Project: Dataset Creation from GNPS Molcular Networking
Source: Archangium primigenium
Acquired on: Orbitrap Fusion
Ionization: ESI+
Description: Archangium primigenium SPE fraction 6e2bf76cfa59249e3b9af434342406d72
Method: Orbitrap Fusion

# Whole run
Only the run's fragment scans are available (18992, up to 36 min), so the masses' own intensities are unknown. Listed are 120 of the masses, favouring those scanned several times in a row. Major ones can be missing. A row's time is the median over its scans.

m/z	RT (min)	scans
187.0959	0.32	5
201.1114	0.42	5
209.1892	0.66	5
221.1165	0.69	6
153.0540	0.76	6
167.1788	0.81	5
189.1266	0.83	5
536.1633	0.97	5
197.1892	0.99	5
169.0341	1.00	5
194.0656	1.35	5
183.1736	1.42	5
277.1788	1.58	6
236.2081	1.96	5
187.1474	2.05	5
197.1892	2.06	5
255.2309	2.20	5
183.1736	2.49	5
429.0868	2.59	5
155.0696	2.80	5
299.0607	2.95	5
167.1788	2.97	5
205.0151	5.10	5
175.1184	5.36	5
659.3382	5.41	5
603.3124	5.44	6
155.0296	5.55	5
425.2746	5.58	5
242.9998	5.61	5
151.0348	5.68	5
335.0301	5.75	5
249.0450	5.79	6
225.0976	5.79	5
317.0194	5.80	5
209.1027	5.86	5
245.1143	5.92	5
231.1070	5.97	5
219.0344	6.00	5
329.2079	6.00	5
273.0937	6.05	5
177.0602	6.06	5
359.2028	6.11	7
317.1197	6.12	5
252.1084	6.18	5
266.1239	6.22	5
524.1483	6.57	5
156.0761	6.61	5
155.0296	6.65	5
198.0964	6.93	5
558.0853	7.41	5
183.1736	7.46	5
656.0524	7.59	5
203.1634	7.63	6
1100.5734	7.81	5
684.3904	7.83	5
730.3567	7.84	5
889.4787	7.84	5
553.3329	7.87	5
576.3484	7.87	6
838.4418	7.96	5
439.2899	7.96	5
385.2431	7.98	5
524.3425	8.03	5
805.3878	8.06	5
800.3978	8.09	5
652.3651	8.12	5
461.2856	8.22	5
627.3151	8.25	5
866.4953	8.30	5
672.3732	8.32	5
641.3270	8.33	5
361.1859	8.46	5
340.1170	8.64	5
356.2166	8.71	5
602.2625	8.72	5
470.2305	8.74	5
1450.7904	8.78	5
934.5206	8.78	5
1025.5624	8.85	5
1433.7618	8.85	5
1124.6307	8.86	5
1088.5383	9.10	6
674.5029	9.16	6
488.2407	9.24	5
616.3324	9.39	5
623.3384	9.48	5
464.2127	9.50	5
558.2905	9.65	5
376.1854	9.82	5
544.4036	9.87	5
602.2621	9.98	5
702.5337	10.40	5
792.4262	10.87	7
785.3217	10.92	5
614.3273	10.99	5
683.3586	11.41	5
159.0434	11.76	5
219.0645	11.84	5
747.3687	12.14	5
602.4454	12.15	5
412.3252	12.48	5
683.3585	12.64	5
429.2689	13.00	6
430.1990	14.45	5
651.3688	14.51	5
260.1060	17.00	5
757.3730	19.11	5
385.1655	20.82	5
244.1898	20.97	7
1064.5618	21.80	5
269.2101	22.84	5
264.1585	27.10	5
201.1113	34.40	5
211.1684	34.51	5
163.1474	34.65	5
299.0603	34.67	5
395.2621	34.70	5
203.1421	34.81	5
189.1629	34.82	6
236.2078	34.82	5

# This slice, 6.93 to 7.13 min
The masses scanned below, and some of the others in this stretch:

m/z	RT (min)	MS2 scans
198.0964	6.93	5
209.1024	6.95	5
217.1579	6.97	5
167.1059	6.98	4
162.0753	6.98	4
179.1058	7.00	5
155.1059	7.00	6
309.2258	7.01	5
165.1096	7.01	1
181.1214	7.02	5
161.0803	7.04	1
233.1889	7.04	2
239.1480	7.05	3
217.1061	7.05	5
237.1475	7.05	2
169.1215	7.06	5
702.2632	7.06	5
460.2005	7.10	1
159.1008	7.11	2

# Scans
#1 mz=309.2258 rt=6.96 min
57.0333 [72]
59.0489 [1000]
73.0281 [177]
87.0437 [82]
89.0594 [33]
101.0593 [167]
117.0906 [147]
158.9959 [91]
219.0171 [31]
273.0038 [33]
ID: C15H33O6+; most likely C15H32O6 as [M+H]+. No structure assigned. Estimated probability 0.98. Class: Organooxygen compounds.
Assigned peaks:
  57.0333 C3H5O+
  59.0489 C3H7O+
  73.0281 C3H5O2+
  87.0437 C4H7O2+
  101.0593 C5H9O2+
  117.0906 C6H13O2+

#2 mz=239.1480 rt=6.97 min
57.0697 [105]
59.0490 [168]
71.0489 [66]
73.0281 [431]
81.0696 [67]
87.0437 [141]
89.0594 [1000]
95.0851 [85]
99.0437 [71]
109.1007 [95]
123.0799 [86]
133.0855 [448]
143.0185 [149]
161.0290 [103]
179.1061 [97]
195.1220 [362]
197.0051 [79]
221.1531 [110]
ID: Composition C10H23O6+; not identified further. Estimated probability 1.00. Class: Organooxygen compounds. May be an in-source fragment.
Assigned peaks:
  57.0697 C4H9+
  59.0490 C3H7O+
  71.0489 C4H7O+
  73.0281 C3H5O2+
  81.0696 C6H9+
  87.0437 C4H7O2+
  89.0594 C4H9O2+
  95.0851 C7H11+
  99.0437 C5H7O2+
  109.1007 C8H13+
  123.0799 C8H11O+
  133.0855 C6H13O3+
  195.1220 C8H19O5+

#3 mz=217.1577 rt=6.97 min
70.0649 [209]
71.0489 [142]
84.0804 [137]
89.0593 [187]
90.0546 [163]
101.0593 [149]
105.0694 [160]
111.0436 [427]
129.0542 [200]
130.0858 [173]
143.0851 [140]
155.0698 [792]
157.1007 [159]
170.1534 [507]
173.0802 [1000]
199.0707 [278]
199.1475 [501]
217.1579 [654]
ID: Mass differences fit H2O to 199.1475. Small ions: 157.1007 C12H13+, 143.0851 C11H11+, 105.0694 C8H9+, 71.0489 C4H7O+.

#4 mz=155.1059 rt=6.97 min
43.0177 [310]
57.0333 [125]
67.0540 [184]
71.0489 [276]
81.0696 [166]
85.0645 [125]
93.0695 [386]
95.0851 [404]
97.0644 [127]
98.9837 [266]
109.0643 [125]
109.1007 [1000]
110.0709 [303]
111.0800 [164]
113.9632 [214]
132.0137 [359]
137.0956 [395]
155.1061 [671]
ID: Composition C9H15O2+; not identified further. Estimated probability 1.00.
Assigned peaks:
  43.0177 C2H3O+
  57.0333 C3H5O+
  67.0540 C5H7+
  71.0489 C4H7O+
  81.0696 C6H9+
  85.0645 C5H9O+
  93.0695 C7H9+
  95.0851 C7H11+
  97.0644 C6H9O+
  109.0643 C7H9O+
  109.1007 C8H13+
  111.0800 C7H11O+
  137.0956 C9H13O+
  155.1061 C9H15O2+ precursor

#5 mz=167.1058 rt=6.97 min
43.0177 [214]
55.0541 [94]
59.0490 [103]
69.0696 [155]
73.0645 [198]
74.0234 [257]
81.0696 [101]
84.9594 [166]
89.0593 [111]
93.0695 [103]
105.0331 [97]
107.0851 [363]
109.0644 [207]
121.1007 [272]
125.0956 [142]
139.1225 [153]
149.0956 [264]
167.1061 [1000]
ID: Composition C10H15O2+; not identified further. Estimated probability 1.00.
Assigned peaks:
  43.0177 C2H3O+
  55.0541 C4H7+
  59.0490 C3H7O+
  69.0696 C5H9+
  73.0645 C4H9O+
  81.0696 C6H9+
  93.0695 C7H9+
  105.0331 C7H5O+
  107.0851 C8H11+
  109.0644 C7H9O+
  121.1007 C9H13+
  125.0956 C8H13O+
  149.0956 C10H13O+
  167.1061 C10H15O2+ precursor

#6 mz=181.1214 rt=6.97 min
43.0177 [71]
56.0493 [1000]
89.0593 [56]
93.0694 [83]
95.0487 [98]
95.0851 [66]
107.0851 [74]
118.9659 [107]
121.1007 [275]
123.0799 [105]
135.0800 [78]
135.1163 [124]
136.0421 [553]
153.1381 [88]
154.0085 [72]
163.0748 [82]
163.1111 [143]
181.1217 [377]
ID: C11H17O2+; most likely C11H16O2 as [M+H]+. No structure assigned. Some main peaks are unassigned, so the spectrum may be mixed.

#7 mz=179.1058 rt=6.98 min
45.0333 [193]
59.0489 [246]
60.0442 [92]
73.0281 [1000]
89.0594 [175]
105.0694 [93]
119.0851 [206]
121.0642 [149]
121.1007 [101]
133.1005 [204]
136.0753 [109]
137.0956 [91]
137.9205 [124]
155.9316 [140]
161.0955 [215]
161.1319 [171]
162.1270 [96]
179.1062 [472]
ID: Composition C11H15O2+; not identified further. Estimated probability 1.00.
Assigned peaks:
  45.0333 C2H5O+
  59.0489 C3H7O+
  73.0281 C3H5O2+
  105.0694 C8H9+
  119.0851 C9H11+
  121.0642 C8H9O+
  121.1007 C9H13+
  133.1005 C10H13+
  137.0956 C9H13O+
  161.0955 C11H13O+
  179.1062 C11H15O2+ precursor

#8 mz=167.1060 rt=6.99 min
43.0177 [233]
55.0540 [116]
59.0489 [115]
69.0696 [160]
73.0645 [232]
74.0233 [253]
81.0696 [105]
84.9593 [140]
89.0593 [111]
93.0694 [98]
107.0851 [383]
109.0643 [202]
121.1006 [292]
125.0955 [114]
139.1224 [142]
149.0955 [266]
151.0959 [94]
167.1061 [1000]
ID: Composition C10H15O2+; not identified further. Estimated probability 1.00.
Assigned peaks:
  43.0177 C2H3O+
  55.0540 C4H7+
  59.0489 C3H7O+
  69.0696 C5H9+
  73.0645 C4H9O+
  81.0696 C6H9+
  93.0694 C7H9+
  107.0851 C8H11+
  109.0643 C7H9O+
  121.1006 C9H13+
  125.0955 C8H13O+
  149.0955 C10H13O+
  167.1061 C10H15O2+ precursor

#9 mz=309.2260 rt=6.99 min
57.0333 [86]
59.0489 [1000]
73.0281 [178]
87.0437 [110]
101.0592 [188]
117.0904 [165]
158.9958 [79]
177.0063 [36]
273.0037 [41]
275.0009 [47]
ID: C15H33O6+; most likely C15H32O6 as [M+H]+. No structure assigned. Estimated probability 0.97.
Assigned peaks:
  57.0333 C3H5O+
  59.0489 C3H7O+
  73.0281 C3H5O2+
  87.0437 C4H7O2+
  101.0592 C5H9O2+
  117.0904 C6H13O2+

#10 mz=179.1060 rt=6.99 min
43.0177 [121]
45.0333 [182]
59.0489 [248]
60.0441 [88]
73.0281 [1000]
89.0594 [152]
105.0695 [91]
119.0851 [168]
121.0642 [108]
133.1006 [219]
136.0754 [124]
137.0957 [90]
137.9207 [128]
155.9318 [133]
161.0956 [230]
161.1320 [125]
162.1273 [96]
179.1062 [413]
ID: Composition C11H15O2+; not identified further. Estimated probability 1.00.
Assigned peaks:
  43.0177 C2H3O+
  45.0333 C2H5O+
  59.0489 C3H7O+
  73.0281 C3H5O2+
  105.0695 C8H9+
  119.0851 C9H11+
  121.0642 C8H9O+
  133.1006 C10H13+
  137.0957 C9H13O+
  161.0956 C11H13O+
  179.1062 C11H15O2+ precursor

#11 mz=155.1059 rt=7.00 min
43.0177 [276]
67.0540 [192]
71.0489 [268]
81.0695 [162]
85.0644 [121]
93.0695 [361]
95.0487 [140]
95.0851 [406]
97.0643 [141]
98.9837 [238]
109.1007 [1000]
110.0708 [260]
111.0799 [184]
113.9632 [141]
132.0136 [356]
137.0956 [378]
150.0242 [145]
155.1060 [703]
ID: Composition C9H15O2+; not identified further. Estimated probability 0.99.
Assigned peaks:
  43.0177 C2H3O+
  67.0540 C5H7+
  71.0489 C4H7O+
  81.0695 C6H9+
  85.0644 C5H9O+
  93.0695 C7H9+
  95.0487 C6H7O+
  95.0851 C7H11+
  97.0643 C6H9O+
  109.1007 C8H13+
  111.0799 C7H11O+
  137.0956 C9H13O+
  155.1060 C9H15O2+ precursor

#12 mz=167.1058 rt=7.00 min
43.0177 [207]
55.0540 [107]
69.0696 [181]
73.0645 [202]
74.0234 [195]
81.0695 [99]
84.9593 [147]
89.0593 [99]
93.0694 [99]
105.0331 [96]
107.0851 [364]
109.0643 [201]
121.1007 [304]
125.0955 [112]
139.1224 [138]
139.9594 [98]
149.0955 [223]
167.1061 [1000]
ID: Composition C10H15O2+; not identified further. Estimated probability 1.00.
Assigned peaks:
  43.0177 C2H3O+
  55.0540 C4H7+
  69.0696 C5H9+
  73.0645 C4H9O+
  81.0695 C6H9+
  93.0694 C7H9+
  105.0331 C7H5O+
  107.0851 C8H11+
  109.0643 C7H9O+
  121.1007 C9H13+
  125.0955 C8H13O+
  149.0955 C10H13O+
  167.1061 C10H15O2+ precursor

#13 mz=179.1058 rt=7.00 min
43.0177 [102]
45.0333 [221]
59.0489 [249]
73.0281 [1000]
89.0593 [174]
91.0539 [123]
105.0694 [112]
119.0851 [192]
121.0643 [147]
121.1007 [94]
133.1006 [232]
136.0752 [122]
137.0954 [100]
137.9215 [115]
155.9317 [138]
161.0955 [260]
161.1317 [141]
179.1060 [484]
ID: Composition C11H15O2+; not identified further. Estimated probability 1.00.
Assigned peaks:
  43.0177 C2H3O+
  45.0333 C2H5O+
  59.0489 C3H7O+
  73.0281 C3H5O2+
  91.0539 C7H7+
  105.0694 C8H9+
  119.0851 C9H11+
  121.0643 C8H9O+
  121.1007 C9H13+
  133.1006 C10H13+
  137.0954 C9H13O+
  161.0955 C11H13O+
  179.1060 C11H15O2+ precursor

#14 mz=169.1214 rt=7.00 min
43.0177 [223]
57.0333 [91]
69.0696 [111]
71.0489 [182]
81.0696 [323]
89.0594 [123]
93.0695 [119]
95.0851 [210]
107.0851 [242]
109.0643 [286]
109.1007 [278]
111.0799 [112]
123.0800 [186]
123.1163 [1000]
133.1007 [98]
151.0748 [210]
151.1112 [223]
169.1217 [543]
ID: C10H17O2+; most likely C10H16O2 as [M+H]+. No structure assigned. Estimated probability 0.89.
Ranked candidates for C10H16O2 [M+H]+:
  diosphenol, CC1=C(O)C(=O)C(C(C)C)CC1, p=0.05
  Geranic acid, CC(C)=CCCC(C)=CC(=O)O, p=0.05
  Massoia lactone, CCCCCC1CC=CC(=O)O1, p=0.04
  none of these, p=0.86
Assigned peaks:
  43.0177 C2H3O+
  57.0333 C3H5O+
  69.0696 C5H9+
  71.0489 C4H7O+
  81.0696 C6H9+
  93.0695 C7H9+
  95.0851 C7H11+
  107.0851 C8H11+
  109.0643 C7H9O+
  109.1007 C8H13+
  111.0799 C7H11O+
  123.0800 C8H11O+
  123.1163 C9H15+
  133.1007 C10H13+
  151.1112 C10H15O+
  169.1217 C10H17O2+ precursor

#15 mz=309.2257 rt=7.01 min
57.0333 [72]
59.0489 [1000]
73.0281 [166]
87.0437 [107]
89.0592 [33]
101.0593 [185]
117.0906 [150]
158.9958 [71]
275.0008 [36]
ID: C15H33O6+; most likely C15H32O6 as [M+H]+. No structure assigned. Estimated probability 0.98.
Assigned peaks:
  57.0333 C3H5O+
  59.0489 C3H7O+
  73.0281 C3H5O2+
  87.0437 C4H7O2+
  101.0593 C5H9O2+
  117.0906 C6H13O2+

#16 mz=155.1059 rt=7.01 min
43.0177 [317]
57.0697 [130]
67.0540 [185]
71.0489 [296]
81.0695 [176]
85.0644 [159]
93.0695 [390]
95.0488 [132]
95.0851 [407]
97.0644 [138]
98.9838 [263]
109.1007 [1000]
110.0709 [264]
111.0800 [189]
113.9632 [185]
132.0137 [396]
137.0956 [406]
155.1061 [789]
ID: Composition C9H15O2+; not identified further. Estimated probability 1.00.
Assigned peaks:
  43.0177 C2H3O+
  57.0697 C4H9+
  67.0540 C5H7+
  71.0489 C4H7O+
  81.0695 C6H9+
  85.0644 C5H9O+
  93.0695 C7H9+
  95.0488 C6H7O+
  95.0851 C7H11+
  97.0644 C6H9O+
  109.1007 C8H13+
  111.0800 C7H11O+
  137.0956 C9H13O+
  155.1061 C9H15O2+ precursor

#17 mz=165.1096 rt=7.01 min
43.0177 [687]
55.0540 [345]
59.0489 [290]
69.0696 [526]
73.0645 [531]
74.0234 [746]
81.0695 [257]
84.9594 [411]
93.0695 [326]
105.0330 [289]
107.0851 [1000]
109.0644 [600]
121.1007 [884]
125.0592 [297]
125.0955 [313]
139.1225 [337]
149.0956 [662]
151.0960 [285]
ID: Not annotated.

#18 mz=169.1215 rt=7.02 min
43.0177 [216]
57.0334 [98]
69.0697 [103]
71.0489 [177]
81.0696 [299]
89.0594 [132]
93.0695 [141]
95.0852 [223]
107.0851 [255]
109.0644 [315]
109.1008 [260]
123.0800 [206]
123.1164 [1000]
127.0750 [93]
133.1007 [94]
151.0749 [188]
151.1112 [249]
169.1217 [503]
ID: C10H17O2+; most likely C10H16O2 as [M+H]+. No structure assigned. Estimated probability 0.89.
Ranked candidates for C10H16O2 [M+H]+:
  diosphenol, CC1=C(O)C(=O)C(C(C)C)CC1, p=0.05
  Geranic acid, CC(C)=CCCC(C)=CC(=O)O, p=0.05
  Massoia lactone, CCCCCC1CC=CC(=O)O1, p=0.04
  none of these, p=0.86
Assigned peaks:
  43.0177 C2H3O+
  57.0334 C3H5O+
  69.0697 C5H9+
  71.0489 C4H7O+
  81.0696 C6H9+
  93.0695 C7H9+
  95.0852 C7H11+
  107.0851 C8H11+
  109.0644 C7H9O+
  109.1008 C8H13+
  123.0800 C8H11O+
  123.1164 C9H15+
  127.0750 C7H11O2+
  133.1007 C10H13+
  151.1112 C10H15O+
  169.1217 C10H17O2+ precursor

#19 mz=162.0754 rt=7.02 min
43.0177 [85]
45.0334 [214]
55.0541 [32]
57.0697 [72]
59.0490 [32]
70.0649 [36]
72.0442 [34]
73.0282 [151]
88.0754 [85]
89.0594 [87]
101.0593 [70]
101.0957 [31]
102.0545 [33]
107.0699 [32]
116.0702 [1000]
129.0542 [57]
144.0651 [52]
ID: C6H12NO4+; most likely C6H11NO4 as [M+H]+. No structure assigned. Estimated probability 0.97. Class: Carboxylic acids and derivatives.
Assigned peaks:
  43.0177 C2H3O+
  45.0334 C2H5O+
  57.0697 C4H9+
  73.0282 C3H5O2+
  88.0754 C4H10NO+
  89.0594 C4H9O2+
  101.0593 C5H9O2+
  116.0702 C5H10NO2+
  144.0651 C6H10NO3+

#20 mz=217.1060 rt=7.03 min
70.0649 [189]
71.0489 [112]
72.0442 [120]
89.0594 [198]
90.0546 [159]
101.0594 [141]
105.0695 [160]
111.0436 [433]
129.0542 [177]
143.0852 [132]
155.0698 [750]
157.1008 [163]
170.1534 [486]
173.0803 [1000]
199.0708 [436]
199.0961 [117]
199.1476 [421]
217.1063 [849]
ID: Mass differences fit H2O to 199.0961, C6H10O4 to 71.0489. Small ions: 173.0803 C8H13O4+, 157.1008 C12H13+, 155.0698 C8H11O3+, 143.0852 C11H11+, 129.0542 C6H9O3+, 111.0436 C6H7O2+, 105.0695 C8H9+, 101.0594 C5H9O2+, 89.0594 C4H9O2+, 72.0442 C3H6NO+, 71.0489 C4H7O+, 70.0649 C4H8N+. Commonly read as 89.0594 (polyethylene glycol unit), 70.0649 (proline immonium), though other structures fit.

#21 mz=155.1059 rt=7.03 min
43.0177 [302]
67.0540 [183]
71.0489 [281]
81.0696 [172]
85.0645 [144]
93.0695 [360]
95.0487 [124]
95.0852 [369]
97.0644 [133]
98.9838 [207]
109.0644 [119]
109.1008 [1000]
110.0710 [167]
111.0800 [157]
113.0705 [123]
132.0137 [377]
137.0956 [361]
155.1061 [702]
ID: C9H15O2+; most likely C9H14O2 as [M+H]+. No structure assigned. Estimated probability 0.92.
Assigned peaks:
  43.0177 C2H3O+
  67.0540 C5H7+
  71.0489 C4H7O+
  81.0696 C6H9+
  85.0645 C5H9O+
  93.0695 C7H9+
  95.0487 C6H7O+
  95.0852 C7H11+
  97.0644 C6H9O+
  109.0644 C7H9O+
  109.1008 C8H13+
  111.0800 C7H11O+
  137.0956 C9H13O+
  155.1061 C9H15O2+ precursor

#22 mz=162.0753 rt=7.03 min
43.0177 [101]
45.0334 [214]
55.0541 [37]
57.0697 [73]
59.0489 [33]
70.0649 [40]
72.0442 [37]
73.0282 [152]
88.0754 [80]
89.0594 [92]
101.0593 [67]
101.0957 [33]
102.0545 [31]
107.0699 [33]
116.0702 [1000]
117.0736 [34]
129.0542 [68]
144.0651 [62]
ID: C6H12NO4+; most likely C6H11NO4 as [M+H]+. No structure assigned. Estimated probability 0.97. Class: Carboxylic acids and derivatives.
Assigned peaks:
  43.0177 C2H3O+
  45.0334 C2H5O+
  57.0697 C4H9+
  73.0282 C3H5O2+
  88.0754 C4H10NO+
  89.0594 C4H9O2+
  101.0593 C5H9O2+
  116.0702 C5H10NO2+
  144.0651 C6H10NO3+

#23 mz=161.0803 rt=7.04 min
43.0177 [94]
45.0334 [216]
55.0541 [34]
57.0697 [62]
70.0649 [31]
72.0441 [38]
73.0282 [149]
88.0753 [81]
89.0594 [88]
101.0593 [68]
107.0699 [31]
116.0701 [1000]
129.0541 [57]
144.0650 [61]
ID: C7H13O4+; most likely C7H12O4 as [M+H]+. No structure assigned. Some main peaks are unassigned, so the spectrum may be mixed.

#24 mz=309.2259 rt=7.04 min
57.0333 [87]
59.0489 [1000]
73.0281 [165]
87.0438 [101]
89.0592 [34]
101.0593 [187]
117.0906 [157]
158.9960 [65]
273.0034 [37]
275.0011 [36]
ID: C15H33O6+; most likely C15H32O6 as [M+H]+. No structure assigned. Estimated probability 0.98.
Assigned peaks:
  57.0333 C3H5O+
  59.0489 C3H7O+
  73.0281 C3H5O2+
  87.0438 C4H7O2+
  101.0593 C5H9O2+
  117.0906 C6H13O2+

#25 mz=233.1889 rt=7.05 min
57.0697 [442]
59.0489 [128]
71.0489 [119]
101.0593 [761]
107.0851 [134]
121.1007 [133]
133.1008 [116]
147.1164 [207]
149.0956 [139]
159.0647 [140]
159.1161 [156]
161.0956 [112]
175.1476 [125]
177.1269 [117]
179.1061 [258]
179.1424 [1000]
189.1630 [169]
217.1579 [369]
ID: Tentative composition C16H25O+. Estimated probability 0.88.
Assigned peaks:
  57.0697 C4H9+
  59.0489 C3H7O+
  71.0489 C4H7O+
  107.0851 C8H11+
  121.1007 C9H13+
  133.1008 C10H13+
  147.1164 C11H15+
  149.0956 C10H13O+
  159.1161 C12H15+
  161.0956 C11H13O+
  175.1476 C13H19+
  177.1269 C12H17O+
  179.1424 C12H19O+
  189.1630 C14H21+
  217.1579 C15H21O+

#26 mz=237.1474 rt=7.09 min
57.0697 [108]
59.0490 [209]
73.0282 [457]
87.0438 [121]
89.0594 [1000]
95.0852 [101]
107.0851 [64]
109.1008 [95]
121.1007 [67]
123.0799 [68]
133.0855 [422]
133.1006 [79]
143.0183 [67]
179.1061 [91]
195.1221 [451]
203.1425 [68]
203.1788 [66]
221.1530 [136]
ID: C14H21O3+; most likely C14H20O3 as [M+H]+. No structure assigned. Estimated probability 0.90.
Assigned peaks:
  57.0697 C4H9+
  59.0490 C3H7O+
  73.0282 C3H5O2+
  87.0438 C4H7O2+
  95.0852 C7H11+
  107.0851 C8H11+
  109.1008 C8H13+
  121.1007 C9H13+
  123.0799 C8H11O+
  133.1006 C10H13+
  179.1061 C11H15O2+

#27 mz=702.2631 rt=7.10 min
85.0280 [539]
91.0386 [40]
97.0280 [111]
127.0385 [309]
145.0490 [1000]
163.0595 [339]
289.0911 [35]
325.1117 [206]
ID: Small ions: 163.0595 C6H11O5+, 145.0490 C6H9O4+, 127.0385 C6H7O3+, 97.0280 C5H5O2+, 85.0280 C4H5O2+. Commonly read as 163.0595 (hexose oxonium), though other structures fit. Candidate ion formulas, none certain: C37H40N3O11+ 0.21.

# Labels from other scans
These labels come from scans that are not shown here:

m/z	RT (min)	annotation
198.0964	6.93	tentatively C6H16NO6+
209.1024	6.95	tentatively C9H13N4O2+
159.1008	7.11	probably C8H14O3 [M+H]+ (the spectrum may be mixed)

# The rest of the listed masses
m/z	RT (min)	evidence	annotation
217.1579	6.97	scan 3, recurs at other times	unknown (perhaps background, or a peak's tail)
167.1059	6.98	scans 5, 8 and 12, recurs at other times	C10H15O2+ (perhaps background, or a peak's tail)
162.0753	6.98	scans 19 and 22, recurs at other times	probably C6H11NO4 [M+H]+ (perhaps background, or a peak's tail)
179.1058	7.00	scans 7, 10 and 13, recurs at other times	C11H15O2+ (perhaps background, or a peak's tail)
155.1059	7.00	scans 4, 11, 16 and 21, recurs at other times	probably C9H14O2 [M+H]+ (perhaps background, or a peak's tail)
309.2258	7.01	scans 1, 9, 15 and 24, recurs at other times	probably C15H32O6 [M+H]+ (perhaps background, or a peak's tail)
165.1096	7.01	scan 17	unknown
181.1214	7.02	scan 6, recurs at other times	probably C11H16O2 [M+H]+ (the spectrum may be mixed) (perhaps background, or a peak's tail)
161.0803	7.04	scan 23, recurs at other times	probably C7H12O4 [M+H]+ (the spectrum may be mixed) (perhaps background, or a peak's tail)
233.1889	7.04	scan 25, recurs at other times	tentatively C16H25O+ (perhaps background, or a peak's tail)
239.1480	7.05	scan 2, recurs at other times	C10H23O6+ (perhaps background, or a peak's tail)
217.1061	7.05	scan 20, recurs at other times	unknown (perhaps background, or a peak's tail)
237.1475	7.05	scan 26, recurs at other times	probably C14H20O3 [M+H]+ (perhaps background, or a peak's tail)
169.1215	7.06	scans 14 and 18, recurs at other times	probably C10H16O2 [M+H]+ (perhaps background, or a peak's tail)
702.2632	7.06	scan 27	unknown
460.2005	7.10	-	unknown